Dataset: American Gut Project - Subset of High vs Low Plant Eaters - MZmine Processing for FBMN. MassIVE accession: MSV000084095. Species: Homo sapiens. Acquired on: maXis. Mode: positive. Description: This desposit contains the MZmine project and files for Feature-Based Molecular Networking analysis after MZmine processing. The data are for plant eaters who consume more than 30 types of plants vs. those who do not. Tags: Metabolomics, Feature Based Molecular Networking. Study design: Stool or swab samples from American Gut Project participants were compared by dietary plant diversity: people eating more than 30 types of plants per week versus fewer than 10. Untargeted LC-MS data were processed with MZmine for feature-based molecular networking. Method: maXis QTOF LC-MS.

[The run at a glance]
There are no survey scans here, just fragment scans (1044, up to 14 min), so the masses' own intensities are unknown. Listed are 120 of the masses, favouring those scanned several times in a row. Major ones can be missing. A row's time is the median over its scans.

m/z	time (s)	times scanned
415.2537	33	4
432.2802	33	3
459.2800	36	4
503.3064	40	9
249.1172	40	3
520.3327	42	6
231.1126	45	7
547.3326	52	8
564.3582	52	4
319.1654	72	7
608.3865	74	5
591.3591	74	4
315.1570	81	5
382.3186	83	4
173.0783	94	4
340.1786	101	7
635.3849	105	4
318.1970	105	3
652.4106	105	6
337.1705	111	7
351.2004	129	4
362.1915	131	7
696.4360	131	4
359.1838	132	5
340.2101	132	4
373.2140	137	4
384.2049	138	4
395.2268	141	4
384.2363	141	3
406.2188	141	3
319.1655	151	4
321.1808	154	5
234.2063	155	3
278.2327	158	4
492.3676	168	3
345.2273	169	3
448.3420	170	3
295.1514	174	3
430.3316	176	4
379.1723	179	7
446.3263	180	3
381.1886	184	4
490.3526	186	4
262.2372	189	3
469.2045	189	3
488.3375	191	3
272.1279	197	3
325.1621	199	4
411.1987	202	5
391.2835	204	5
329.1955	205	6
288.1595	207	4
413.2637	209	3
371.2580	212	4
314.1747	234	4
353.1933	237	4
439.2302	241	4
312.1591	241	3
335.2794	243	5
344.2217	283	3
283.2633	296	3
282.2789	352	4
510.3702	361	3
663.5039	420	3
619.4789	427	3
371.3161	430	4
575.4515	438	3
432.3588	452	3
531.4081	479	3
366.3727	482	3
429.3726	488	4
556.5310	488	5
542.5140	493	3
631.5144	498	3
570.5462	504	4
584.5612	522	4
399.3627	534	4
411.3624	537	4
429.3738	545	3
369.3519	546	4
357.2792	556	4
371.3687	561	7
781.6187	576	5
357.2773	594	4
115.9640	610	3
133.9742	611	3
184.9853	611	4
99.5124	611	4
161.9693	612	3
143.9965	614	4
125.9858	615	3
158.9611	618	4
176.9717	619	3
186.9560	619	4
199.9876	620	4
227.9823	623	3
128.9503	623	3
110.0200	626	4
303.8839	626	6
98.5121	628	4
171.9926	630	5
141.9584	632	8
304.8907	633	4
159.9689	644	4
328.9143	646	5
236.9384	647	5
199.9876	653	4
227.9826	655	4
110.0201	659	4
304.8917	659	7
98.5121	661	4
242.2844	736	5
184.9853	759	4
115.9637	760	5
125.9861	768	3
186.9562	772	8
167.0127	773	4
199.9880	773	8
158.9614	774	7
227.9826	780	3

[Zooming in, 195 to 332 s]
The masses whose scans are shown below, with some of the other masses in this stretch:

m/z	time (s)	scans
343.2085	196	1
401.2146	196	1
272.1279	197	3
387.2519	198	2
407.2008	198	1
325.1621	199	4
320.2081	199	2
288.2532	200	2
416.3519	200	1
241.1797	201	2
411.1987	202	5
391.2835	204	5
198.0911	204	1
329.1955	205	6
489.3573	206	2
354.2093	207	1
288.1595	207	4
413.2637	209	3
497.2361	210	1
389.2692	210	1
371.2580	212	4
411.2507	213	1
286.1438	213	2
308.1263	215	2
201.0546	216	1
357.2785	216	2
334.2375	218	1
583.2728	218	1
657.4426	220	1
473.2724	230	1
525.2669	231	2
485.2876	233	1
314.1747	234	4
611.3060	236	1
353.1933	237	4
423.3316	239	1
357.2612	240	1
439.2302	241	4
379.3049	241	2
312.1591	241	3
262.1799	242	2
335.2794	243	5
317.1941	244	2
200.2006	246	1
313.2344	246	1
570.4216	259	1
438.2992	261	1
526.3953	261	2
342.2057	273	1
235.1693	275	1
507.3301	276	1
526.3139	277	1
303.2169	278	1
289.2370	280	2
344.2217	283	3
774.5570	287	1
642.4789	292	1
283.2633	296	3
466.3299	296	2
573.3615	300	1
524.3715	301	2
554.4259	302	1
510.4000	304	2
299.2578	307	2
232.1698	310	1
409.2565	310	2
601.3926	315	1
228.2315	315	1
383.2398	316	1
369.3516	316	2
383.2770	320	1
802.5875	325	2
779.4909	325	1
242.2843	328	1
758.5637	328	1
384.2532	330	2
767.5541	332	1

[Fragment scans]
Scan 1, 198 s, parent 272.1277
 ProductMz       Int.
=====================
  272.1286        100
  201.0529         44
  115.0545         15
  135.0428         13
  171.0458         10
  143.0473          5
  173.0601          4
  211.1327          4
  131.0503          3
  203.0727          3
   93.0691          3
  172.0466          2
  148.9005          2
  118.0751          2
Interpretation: By mass alone: 115.0545 C9H7+, 93.0691 C7H9+. Formula: undetermined. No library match.

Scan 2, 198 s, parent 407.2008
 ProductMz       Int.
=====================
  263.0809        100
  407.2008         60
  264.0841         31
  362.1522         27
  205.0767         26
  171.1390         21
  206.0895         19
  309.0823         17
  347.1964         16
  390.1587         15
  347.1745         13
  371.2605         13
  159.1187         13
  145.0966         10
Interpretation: By mass alone: 145.0966 C6H13N2O2+. Formula: undetermined. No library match.

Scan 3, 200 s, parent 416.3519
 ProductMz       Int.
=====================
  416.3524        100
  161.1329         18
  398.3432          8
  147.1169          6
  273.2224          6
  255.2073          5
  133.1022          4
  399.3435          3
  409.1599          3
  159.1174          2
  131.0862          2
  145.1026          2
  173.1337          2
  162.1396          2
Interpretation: Composition C27H46NO2+; not identified further. A better scan would help confirm this.
Assigned peaks: 131.0862 C10H11+ | 147.1169 C11H15+ | 159.1174 C12H15+ | 161.1329 C12H17+ | 162.1396 C12H18+• | 416.3524 C27H46NO2+ precursor

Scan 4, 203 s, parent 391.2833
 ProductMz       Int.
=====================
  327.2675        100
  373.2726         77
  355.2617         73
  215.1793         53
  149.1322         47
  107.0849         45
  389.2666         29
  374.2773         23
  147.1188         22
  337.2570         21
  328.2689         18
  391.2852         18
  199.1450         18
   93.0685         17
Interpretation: Composition C24H39O4+; not identified further. Class: Steroids and steroid derivatives.
Assigned peaks: 107.0849 C8H11+ | 149.1322 C11H17+ | 215.1793 C16H23+ | 327.2675 C23H35O+ (CH2O2 + H2O lost) | 355.2617 C24H35O2+ (2 H2O lost) | 373.2726 C24H37O3+ (H2O lost) | 391.2852 C24H39O4+ precursor

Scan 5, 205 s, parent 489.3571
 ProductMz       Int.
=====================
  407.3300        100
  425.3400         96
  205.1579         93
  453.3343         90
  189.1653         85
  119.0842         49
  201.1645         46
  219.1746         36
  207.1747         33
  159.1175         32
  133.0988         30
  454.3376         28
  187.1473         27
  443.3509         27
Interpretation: Likely formula C30H48O5 ([M+H]+, ion C30H49O5+). Class: Prenol lipids.
Possible structures for C30H48O5 [M+H]+ (probability): euscaphic acid, CC1CCC2(C(=O)O)CCC3(C)C(=CCC4C5(C)CC(O)C(O)C(C)(C)C5CCC43C)C2C1(C)O 0.08 | bayogenin, CC1(C)CCC2(C(=O)O)CCC3(C)C(=CCC4C5(C)CC(O)C(O)C(C)(CO)C5CCC43C)C2C1 0.06 | Asiatic Acid, CC1CCC2(C(=O)O)CCC3(C)C(=CCC4C5(C)CC(O)C(O)C(C)(CO)C5CCC43C)C2C1C 0.06 | Madasiatic acid, CC1CCC2(C(=O)O)CCC3(C)C(=CCC4C5(C)CC(O)C(O)C(C)(C)C5C(O)CC43C)C2C1C 0.06 | none of these 0.74
Assigned peaks: 187.1473 C14H19+ | 205.1579 C14H21O+ | 207.1747 C14H23O+ | 219.1746 C15H23O+ | 407.3300 C29H43O+ | 425.3400 C29H45O2+ (CH2O2 + H2O lost) | 443.3509 C29H47O3+ (CH2O2 lost) | 453.3343 C30H45O3+ (2 H2O lost)

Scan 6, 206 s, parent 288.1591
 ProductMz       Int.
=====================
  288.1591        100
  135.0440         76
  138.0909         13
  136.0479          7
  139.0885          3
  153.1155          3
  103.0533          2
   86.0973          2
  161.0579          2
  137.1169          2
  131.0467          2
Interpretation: [M+H]+ of C17H21NO3; a weak lead is Piperanine, O=C(C=CCCc1ccc2c(c1)OCO2)N1CCCCC1 or something close to it. A better scan would help confirm this.
Possible structures for C17H21NO3 [M+H]+ (probability): Piperanine, O=C(C=CCCc1ccc2c(c1)OCO2)N1CCCCC1 0.27 | none of these 0.73
Assigned peaks: 135.0440 C8H7O2+ | 138.0909 C8H12NO+ | 288.1591 C17H22NO3+ precursor

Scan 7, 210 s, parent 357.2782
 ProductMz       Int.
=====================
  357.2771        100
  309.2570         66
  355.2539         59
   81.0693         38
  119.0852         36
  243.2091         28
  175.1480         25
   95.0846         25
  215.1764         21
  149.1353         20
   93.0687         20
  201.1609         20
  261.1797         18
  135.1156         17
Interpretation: Composition C24H37O2+; not identified further.

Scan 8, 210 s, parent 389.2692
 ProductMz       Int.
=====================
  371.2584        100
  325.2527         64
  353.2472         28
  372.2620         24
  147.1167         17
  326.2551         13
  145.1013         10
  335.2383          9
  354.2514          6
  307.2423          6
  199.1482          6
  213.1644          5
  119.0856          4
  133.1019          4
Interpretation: Composition C24H37O4+; not identified further. Class: Steroids and steroid derivatives.
Assigned peaks: 119.0856 C9H11+ | 145.1013 C11H13+ | 147.1167 C11H15+ | 199.1482 C15H19+ | 213.1644 C16H21+ | 307.2423 C23H31+ | 325.2527 C23H33O+ (CH2O2 + H2O lost) | 353.2472 C24H33O2+ (2 H2O lost) | 371.2584 C24H35O3+ (H2O lost)

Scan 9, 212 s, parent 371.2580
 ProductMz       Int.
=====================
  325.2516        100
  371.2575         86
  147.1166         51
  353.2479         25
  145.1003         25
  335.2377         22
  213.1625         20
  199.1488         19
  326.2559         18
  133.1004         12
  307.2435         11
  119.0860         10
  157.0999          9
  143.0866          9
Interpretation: Composition C24H35O3+; not identified further.
Assigned peaks: 119.0860 C9H11+ | 133.1004 C10H13+ | 145.1003 C11H13+ | 147.1166 C11H15+ | 157.0999 C12H13+ | 199.1488 C15H19+ | 213.1625 C16H21+ | 325.2516 C23H33O+ (CH2O2 lost) | 335.2377 C24H31O+ (2 H2O lost) | 353.2479 C24H33O2+ (H2O lost) | 371.2575 C24H35O3+ precursor

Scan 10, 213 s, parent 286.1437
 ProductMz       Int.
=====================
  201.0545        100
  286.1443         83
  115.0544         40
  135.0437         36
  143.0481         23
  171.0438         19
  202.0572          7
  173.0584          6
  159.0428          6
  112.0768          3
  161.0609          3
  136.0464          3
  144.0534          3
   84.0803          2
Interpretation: C17H19NO3, seen as [M+H]+. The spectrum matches Piperine, O=C(C=CC=Cc1ccc2c(c1)OCO2)N1CCCCC1 (MSI level 2). Belongs to Alkaloids and derivatives.
Assigned peaks: 84.0803 C5H10N+ tetrahydropyridinium (piperidine type) | 115.0544 C9H7+ | 135.0437 C8H7O2+ | 143.0481 C10H7O+ | 159.0428 C10H7O2+ | 171.0438 C11H7O2+ | 173.0584 C11H9O2+ from *C=CC=Cc1ccc2c(c1)OCO2 | 201.0545 C12H9O3+ from *C(=O)C=CC=Cc1ccc2c(c1)OCO2 | 286.1443 C17H20NO3+ precursor

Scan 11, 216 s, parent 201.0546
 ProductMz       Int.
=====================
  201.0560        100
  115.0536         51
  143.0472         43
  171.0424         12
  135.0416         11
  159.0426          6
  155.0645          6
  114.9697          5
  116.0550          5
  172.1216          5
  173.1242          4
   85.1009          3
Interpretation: Precursor loses C3H2O3 to 115.0536. By mass alone: 115.0536 C9H7+. Formula: undetermined. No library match.

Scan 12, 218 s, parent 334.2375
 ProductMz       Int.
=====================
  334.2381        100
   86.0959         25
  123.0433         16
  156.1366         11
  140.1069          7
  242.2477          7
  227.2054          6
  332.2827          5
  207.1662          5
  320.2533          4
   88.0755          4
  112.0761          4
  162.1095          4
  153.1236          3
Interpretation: Composition C20H32NO3+; not identified further.

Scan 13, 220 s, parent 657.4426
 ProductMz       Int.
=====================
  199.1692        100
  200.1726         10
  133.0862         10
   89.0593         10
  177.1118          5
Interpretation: [M+H]+ of C32H64O13; a weak lead is CCCCCCCCCC(=O)OCCOCCOCCOCCOCCOCCOCCOCCOCCOCCOCCO or something close to it.
Possible structures for C32H64O13 [M+H]+ (probability): CCCCCCCCCC(=O)OCCOCCOCCOCCOCCOCCOCCOCCOCCOCCOCCO 0.47 | none of these 0.53
Assigned peaks: 89.0593 C4H9O2+ | 133.0862 C6H13O3+ | 177.1118 C8H17O4+ | 199.1692 C12H23O2+

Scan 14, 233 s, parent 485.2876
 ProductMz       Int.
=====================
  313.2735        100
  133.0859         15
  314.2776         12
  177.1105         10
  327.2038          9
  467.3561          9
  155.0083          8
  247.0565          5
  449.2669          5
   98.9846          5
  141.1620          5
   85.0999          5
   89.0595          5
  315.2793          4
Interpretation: C22H45O9P, [M+H]+: LPG 16:0 or an isomer (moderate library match). Branching and the place of the chain on the backbone are not determined. Class: lysophosphatidylglycerol.
Assigned peaks: 247.0565 C6H16O8P+ | 313.2735 C19H37O3+ | 449.2669 C22H42O7P+ (2 H2O lost)

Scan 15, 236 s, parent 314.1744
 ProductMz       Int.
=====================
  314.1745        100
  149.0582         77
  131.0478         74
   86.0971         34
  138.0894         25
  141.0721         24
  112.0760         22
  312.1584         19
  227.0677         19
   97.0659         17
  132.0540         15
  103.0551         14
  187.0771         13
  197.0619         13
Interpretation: Tentative composition C19H24NO3+.

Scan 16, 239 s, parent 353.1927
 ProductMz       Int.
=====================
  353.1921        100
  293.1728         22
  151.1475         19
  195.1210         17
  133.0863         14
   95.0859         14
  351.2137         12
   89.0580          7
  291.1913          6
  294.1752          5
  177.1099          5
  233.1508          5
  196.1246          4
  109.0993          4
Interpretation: Likely formula C17H30O6 ([M+Na]+, ion C17H30NaO6+).
Possible structures for C17H30O6 [M+Na]+ (probability): CCCCCCCCC(OC(C)=O)C(COC(C)=O)OC(C)=O (in silico) 0.05 | 2,2-bis(acetyloxymethyl)nonyl acetate, CCCCCCCC(COC(C)=O)(COC(C)=O)COC(C)=O 0.05 | none of these 0.90
Assigned peaks: 95.0859 C7H11+ | 133.0863 C6H13O3+ | 151.1475 C11H19+ | 233.1508 C13H22NaO2+ | 291.1913 C16H28NaO3+ (CH2O3 lost) | 293.1728 C15H26NaO4+ (C2H4O2 lost) | 353.1921 C17H30NaO6+ precursor

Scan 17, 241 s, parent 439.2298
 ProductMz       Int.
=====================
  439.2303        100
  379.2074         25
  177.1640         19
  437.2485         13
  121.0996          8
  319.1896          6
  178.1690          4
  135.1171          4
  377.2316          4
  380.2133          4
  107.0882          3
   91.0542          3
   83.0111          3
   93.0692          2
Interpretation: Likely formula C21H36O8 ([M+Na]+, ion C21H36NaO8+). Class: Carboxylic acids and derivatives.
Assigned peaks: 83.0111 C2H4NaO2+ | 91.0542 C7H7+ | 93.0692 C7H9+ | 135.1171 C10H15+ | 177.1640 C13H21+ | 319.1896 C19H27O4+ | 379.2074 C19H32NaO6+ (C2H4O2 lost) | 439.2303 C21H36NaO8+ precursor

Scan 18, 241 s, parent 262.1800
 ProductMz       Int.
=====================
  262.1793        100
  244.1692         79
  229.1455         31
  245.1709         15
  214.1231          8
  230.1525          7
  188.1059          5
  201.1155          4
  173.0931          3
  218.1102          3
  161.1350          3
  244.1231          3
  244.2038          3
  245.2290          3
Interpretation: Likely formula C16H23NO2 ([M+H]+, ion C16H24NO2+).
Assigned peaks: 188.1059 C12H14NO+ (C4H10O lost) | 214.1231 C14H16NO+ | 229.1455 C15H19NO+• | 230.1525 C15H20NO+ (CH4O lost) | 244.1692 C16H22NO+ (H2O lost) | 262.1793 C16H24NO2+ precursor

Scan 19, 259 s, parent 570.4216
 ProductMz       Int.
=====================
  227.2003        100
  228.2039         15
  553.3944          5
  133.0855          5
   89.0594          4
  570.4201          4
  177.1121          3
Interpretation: Likely CCCCCCCCCCCC(=O)OCCOCCOCCOCCOCCOCCOCCOCCO or a close isomer (C28H56O10, [M+NH4]+).
Assigned peaks: 133.0855 C6H13O3+ | 227.2003 C14H27O2+ | 553.3944 C28H57O10+ (NH3 lost) | 570.4201 C28H60NO10+ precursor

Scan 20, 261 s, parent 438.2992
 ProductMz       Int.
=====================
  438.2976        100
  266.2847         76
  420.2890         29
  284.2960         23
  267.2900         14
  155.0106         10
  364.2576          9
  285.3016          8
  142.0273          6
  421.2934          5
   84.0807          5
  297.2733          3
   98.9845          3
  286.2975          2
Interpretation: Probably LPE O-16:1, C21H44NO6P, as [M+H]+.
Assigned peaks: 84.0807 C5H10N+ | 155.0106 C3H8O5P+ | 266.2847 C18H36N+ | 438.2976 C21H45NO6P+ precursor

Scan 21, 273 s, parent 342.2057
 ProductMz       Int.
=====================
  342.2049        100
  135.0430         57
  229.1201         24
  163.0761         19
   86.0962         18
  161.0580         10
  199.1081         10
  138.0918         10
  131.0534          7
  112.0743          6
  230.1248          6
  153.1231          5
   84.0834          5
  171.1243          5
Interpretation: By mass alone: 138.0918 C8H12NO+, 86.0962 C5H12N+. Formula: undetermined. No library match.

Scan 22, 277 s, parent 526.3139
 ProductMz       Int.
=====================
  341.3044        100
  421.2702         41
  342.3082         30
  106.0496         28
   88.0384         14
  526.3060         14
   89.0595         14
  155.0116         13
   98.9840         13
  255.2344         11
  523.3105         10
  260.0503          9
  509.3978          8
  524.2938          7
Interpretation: Probably LPS 18:0, C24H48NO9P, as [M+H]+.
Assigned peaks: 88.0384 C3H6NO2+ | 89.0595 C4H9O2+ | 98.9840 H4O4P+ | 106.0496 C3H8NO3+ | 341.3044 C21H41O3+ | 421.2702 C21H42O6P+

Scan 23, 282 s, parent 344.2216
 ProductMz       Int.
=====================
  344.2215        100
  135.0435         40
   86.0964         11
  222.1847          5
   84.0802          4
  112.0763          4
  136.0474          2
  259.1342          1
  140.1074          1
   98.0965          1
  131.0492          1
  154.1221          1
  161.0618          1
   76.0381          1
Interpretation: Neutral formula C21H29NO3 ([M+H]+); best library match Piperolein B, SMILES O=C(CCCCCCC=Cc1ccc2c(c1)OCO2)N1CCCCC1.
Assigned peaks: 84.0802 C5H10N+ tetrahydropyridinium (piperidine type) | 86.0964 C5H12N+ from *N1CCCCC1 | 98.0965 C6H12N+ | 112.0763 C6H10NO+ from *C(=O)N1CCCCC1 | 135.0435 C8H7O2+ | 154.1221 C9H16NO+ from *CCCC(=O)N1CCCCC1 | 222.1847 C14H24NO+ from *C=CCCCCCCC(=O)N1CCCCC1 | 344.2215 C21H30NO3+ precursor

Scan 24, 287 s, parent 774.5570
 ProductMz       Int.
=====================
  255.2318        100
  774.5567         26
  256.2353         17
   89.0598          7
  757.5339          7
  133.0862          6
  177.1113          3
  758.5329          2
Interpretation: Likely CCCCCCCCCCCCCC(=O)OCCOCCOCCOCCOCCOCCOCCOCCOCCOCCOCCOCCO or a close isomer (C38H76O14, [M+NH4]+).
Assigned peaks: 89.0598 C4H9O2+ | 133.0862 C6H13O3+ | 255.2318 C16H31O2+ | 774.5567 C38H80NO14+ precursor

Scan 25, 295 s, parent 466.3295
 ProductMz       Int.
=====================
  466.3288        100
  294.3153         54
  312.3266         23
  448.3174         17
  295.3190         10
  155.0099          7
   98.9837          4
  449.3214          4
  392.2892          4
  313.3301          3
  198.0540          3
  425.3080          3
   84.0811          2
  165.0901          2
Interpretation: Likely formula C23H48NO6P ([M+H]+, ion C23H49NO6P+). Class: Glycerophospholipids.
Possible structures for C23H48NO6P [M+H]+ (probability): CCCCCCCCC=CCCCCCCCCNCCOP(=O)(O)OCC(O)CO (in silico) 0.09 | none of these 0.91
Assigned peaks: 84.0811 C5H10N+ | 98.9837 H4O4P+ | 155.0099 C3H8O5P+ | 165.0901 C10H13O2+ | 294.3153 C20H40N+ | 312.3266 C20H42NO+ | 448.3174 C23H47NO5P+ (H2O lost) | 466.3288 C23H49NO6P+ precursor

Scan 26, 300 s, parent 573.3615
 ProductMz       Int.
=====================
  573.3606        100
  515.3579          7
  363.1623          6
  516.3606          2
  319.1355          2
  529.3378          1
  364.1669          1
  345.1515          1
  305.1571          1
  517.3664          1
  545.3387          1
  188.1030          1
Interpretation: Likely formula C28H54O10 ([M+Na]+, ion C28H54NaO10+).
Possible structures for C28H54O10 [M+Na]+ (probability): CCCCCCCCCCCCCC(=O)OCCOCCOCCOCCOCCOCCOCC(=O)O (in silico) 0.22 | none of these 0.78
Assigned peaks: 319.1355 C12H24NaO8+ | 345.1515 C14H26NaO8+ | 515.3579 C28H51O8+ | 573.3606 C28H54NaO10+ precursor

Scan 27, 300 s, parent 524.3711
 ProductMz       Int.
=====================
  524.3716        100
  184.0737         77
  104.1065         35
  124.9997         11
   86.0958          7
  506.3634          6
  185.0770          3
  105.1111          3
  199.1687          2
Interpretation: Fragments are those of a lysophosphatidylcholine. Mass fits LPC 18:0, C26H54NO7P, as [M+H]+. Branching and the place of the chain on the backbone are not determined.
Assigned peaks: 86.0958 C5H12N+ | 104.1065 C5H14NO+ | 124.9997 C2H6O4P+ | 184.0737 C5H15NO4P+ | 524.3716 C26H55NO7P+ precursor

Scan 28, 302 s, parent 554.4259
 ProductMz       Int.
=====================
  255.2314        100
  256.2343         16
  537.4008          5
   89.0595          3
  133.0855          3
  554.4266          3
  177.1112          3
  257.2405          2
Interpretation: Likely CCCCCCCCCCCCCC(=O)OCCOCCOCCOCCOCCOCCOCCO or a close isomer (C28H56O9, [M+NH4]+).
Assigned peaks: 255.2314 C16H31O2+ | 537.4008 C28H57O9+ (NH3 lost) | 554.4266 C28H60NO9+ precursor

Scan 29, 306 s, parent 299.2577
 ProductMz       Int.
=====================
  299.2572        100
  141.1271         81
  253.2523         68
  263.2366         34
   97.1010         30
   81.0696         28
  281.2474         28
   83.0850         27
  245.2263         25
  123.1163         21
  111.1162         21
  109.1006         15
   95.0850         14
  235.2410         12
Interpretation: Composition C18H35O3+; not identified further. Class: Fatty Acyls.
Assigned peaks: 81.0696 C6H9+ | 83.0850 C6H11+ | 95.0850 C7H11+ | 97.1010 C7H13+ | 109.1006 C8H13+ | 111.1162 C8H15+ | 123.1163 C9H15+ | 141.1271 C9H17O+ | 235.2410 C17H31+ (CH2O2 + H2O lost) | 245.2263 C18H29+ (3 H2O lost) | 253.2523 C17H33O+ (CH2O2 lost) | 263.2366 C18H31O+ (2 H2O lost) | 281.2474 C18H33O2+ (H2O lost) | 299.2572 C18H35O3+ precursor

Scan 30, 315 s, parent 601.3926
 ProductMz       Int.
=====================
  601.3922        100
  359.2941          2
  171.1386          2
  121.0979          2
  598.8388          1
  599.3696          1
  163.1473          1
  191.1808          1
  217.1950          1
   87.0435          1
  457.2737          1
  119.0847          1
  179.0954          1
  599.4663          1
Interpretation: By mass alone: 163.1473 C12H19+, 119.0847 C9H11+, 87.0435 C4H7O2+. Formula: undetermined. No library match.

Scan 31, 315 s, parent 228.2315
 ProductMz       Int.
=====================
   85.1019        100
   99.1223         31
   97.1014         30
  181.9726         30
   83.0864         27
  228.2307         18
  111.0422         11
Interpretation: Composition C14H30NO+; not identified further.
Assigned peaks: 85.1019 C6H13+ | 97.1014 C7H13+ | 228.2307 C14H30NO+ precursor

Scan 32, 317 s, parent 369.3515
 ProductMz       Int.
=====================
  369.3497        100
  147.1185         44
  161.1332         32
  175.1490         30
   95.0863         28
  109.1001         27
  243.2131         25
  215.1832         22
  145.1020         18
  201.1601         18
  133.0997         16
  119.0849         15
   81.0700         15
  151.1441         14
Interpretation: Composition C27H45+; not identified further.

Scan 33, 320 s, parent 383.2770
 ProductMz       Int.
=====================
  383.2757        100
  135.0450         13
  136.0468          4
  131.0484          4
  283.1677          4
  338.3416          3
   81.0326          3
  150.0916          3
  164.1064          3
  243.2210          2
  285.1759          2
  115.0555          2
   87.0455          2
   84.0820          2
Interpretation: By mass alone: 150.0916 C9H12NO+. Formula: undetermined. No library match.

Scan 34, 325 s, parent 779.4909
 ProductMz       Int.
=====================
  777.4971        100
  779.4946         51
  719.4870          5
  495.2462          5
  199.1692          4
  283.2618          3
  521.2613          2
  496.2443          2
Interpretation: Tentative composition C38H76KO13+. Another ion of the same compound would help confirm this. Some main peaks are unassigned, so the spectrum may be mixed.

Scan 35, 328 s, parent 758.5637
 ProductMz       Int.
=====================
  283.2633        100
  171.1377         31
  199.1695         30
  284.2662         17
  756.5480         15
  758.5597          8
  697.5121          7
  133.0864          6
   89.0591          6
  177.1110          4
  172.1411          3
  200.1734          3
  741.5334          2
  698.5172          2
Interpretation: [M+NH4]+ of C38H76O13; a weak lead is CCCCCCCCCCCCCCCC(=O)OCCOCCOCCOCCOCCOCCOCCOCCOCCOCCOCCO or something close to it.
Assigned peaks: 89.0591 C4H9O2+ | 133.0864 C6H13O3+ | 171.1377 C10H19O2+ | 199.1695 C12H23O2+ | 283.2633 C18H35O2+ | 758.5597 C38H80NO13+ precursor

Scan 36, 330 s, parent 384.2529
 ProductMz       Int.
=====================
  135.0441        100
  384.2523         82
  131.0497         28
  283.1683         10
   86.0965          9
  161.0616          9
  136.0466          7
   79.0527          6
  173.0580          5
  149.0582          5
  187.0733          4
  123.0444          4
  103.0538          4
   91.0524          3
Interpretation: Formula C24H33NO3, ion [M+H]+. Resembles guineensine (CC(C)CNC(=O)C=CC=CCCCCCCC=Cc1ccc2c(c1)OCO2) but not peak for peak; possibly an isomer. The spectrum does not place double bonds or branches. Belongs to Benzodioxoles.
Assigned peaks: 86.0965 C5H12N+ | 103.0538 C8H7+ | 123.0444 C7H7O2+ | 131.0497 C9H7O+ | 135.0441 C8H7O2+ | 283.1683 C19H23O2+ | 384.2523 C24H34NO3+ precursor

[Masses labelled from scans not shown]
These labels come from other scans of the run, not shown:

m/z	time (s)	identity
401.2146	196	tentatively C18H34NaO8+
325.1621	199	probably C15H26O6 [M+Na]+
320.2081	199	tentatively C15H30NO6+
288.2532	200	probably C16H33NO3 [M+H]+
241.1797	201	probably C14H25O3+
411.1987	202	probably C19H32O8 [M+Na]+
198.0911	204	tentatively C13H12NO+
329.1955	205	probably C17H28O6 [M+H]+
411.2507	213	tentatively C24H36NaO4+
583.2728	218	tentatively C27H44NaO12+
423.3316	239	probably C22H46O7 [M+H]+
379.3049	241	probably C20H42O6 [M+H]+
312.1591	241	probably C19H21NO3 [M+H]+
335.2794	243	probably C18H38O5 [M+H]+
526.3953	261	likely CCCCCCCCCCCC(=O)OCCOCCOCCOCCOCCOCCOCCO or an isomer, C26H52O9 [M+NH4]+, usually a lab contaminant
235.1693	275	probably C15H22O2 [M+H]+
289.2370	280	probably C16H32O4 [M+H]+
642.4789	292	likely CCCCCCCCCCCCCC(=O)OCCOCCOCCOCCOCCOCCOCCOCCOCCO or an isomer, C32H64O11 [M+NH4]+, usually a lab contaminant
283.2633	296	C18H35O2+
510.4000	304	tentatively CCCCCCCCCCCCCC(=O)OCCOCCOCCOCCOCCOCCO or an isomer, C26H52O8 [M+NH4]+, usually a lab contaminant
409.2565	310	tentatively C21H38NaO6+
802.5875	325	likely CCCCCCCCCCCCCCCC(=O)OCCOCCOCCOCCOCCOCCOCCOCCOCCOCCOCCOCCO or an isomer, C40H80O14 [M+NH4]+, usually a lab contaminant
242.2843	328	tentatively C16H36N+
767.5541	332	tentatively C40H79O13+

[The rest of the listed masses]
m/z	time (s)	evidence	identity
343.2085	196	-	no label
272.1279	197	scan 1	no label
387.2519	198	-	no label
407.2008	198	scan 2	no label
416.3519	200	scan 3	probably C27H46NO2+
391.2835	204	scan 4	C24H39O4+
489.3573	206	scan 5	probably C30H48O5 [M+H]+
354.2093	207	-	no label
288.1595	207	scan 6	tentatively Piperanine or an isomer, C17H21NO3 [M+H]+
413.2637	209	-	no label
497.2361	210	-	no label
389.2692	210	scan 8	C24H37O4+
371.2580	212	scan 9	C24H35O3+
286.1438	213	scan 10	putatively Piperine, C17H19NO3 [M+H]+
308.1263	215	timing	probably [M+Na]+ of the molecule that gives 286.1438 (putatively Piperine)
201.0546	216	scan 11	no label
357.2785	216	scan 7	probably C24H37O2+
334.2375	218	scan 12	probably C20H32NO3+
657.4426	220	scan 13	tentatively CCCCCCCCCC(=O)OCCOCCOCCOCCOCCOCCOCCOCCOCCOCCOCCO or an isomer, C32H64O13 [M+H]+, usually a lab contaminant
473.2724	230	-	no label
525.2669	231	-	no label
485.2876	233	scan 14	tentatively LPG 16:0 or an isomer, C22H45O9P [M+H]+
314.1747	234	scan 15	tentatively C19H24NO3+
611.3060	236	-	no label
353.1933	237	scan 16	probably C17H30O6 [M+Na]+
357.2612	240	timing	probably [M+Na]+ of the molecule that gives 335.2794 (C18H38O5)
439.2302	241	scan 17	probably C21H36O8 [M+Na]+
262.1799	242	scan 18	probably C16H23NO2 [M+H]+
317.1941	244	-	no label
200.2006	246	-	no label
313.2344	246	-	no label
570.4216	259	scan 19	likely CCCCCCCCCCCC(=O)OCCOCCOCCOCCOCCOCCOCCOCCO or an isomer, C28H56O10 [M+NH4]+, usually a lab contaminant
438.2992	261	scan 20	likely LPE O-16:1, C21H44NO6P [M+H]+
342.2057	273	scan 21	no label
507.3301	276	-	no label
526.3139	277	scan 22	likely LPS 18:0, C24H48NO9P [M+H]+
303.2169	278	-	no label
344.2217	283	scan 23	putatively Piperolein B, C21H29NO3 [M+H]+
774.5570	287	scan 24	likely CCCCCCCCCCCCCC(=O)OCCOCCOCCOCCOCCOCCOCCOCCOCCOCCOCCOCCO or an isomer, C38H76O14 [M+NH4]+, usually a lab contaminant
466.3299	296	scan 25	probably C23H48NO6P [M+H]+
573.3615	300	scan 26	probably C28H54O10 [M+Na]+
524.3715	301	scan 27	LPC 18:0, C26H54NO7P [M+H]+
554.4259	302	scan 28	likely CCCCCCCCCCCCCC(=O)OCCOCCOCCOCCOCCOCCOCCO or an isomer, C28H56O9 [M+NH4]+, usually a lab contaminant
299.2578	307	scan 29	C18H35O3+
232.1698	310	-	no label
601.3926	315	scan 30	no label
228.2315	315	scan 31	C14H30NO+
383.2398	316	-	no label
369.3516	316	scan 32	probably C27H45+
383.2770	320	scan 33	no label
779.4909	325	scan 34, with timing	probably [M+K]+ of the molecule that gives 758.5637 (C38H76O13), usually a lab contaminant
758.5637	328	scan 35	tentatively CCCCCCCCCCCCCCCC(=O)OCCOCCOCCOCCOCCOCCOCCOCCOCCOCCOCCO or an isomer, C38H76O13 [M+NH4]+, usually a lab contaminant
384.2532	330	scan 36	tentatively guineensine or an isomer, C24H33NO3 [M+H]+

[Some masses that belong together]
- At 213 s, 2 masses probably come from one molecule, putatively Piperine (C17H19NO3): 286.1438 [M+H]+ and 308.1263 [M+Na]+.
- At 243 s, 2 masses probably come from one molecule, C18H38O5: 335.2794 [M+H]+ and 357.2612 [M+Na]+.
- At 328 s, 2 masses probably come from one molecule, tentatively CCCCCCCCCCCCCCCC(=O)OCCOCCOCCOCCOCCOCCOCCOCCOCCOCCOCCO or an isomer (C38H76O13), usually a lab contaminant: 758.5637 [M+NH4]+ and 779.4909 [M+K]+.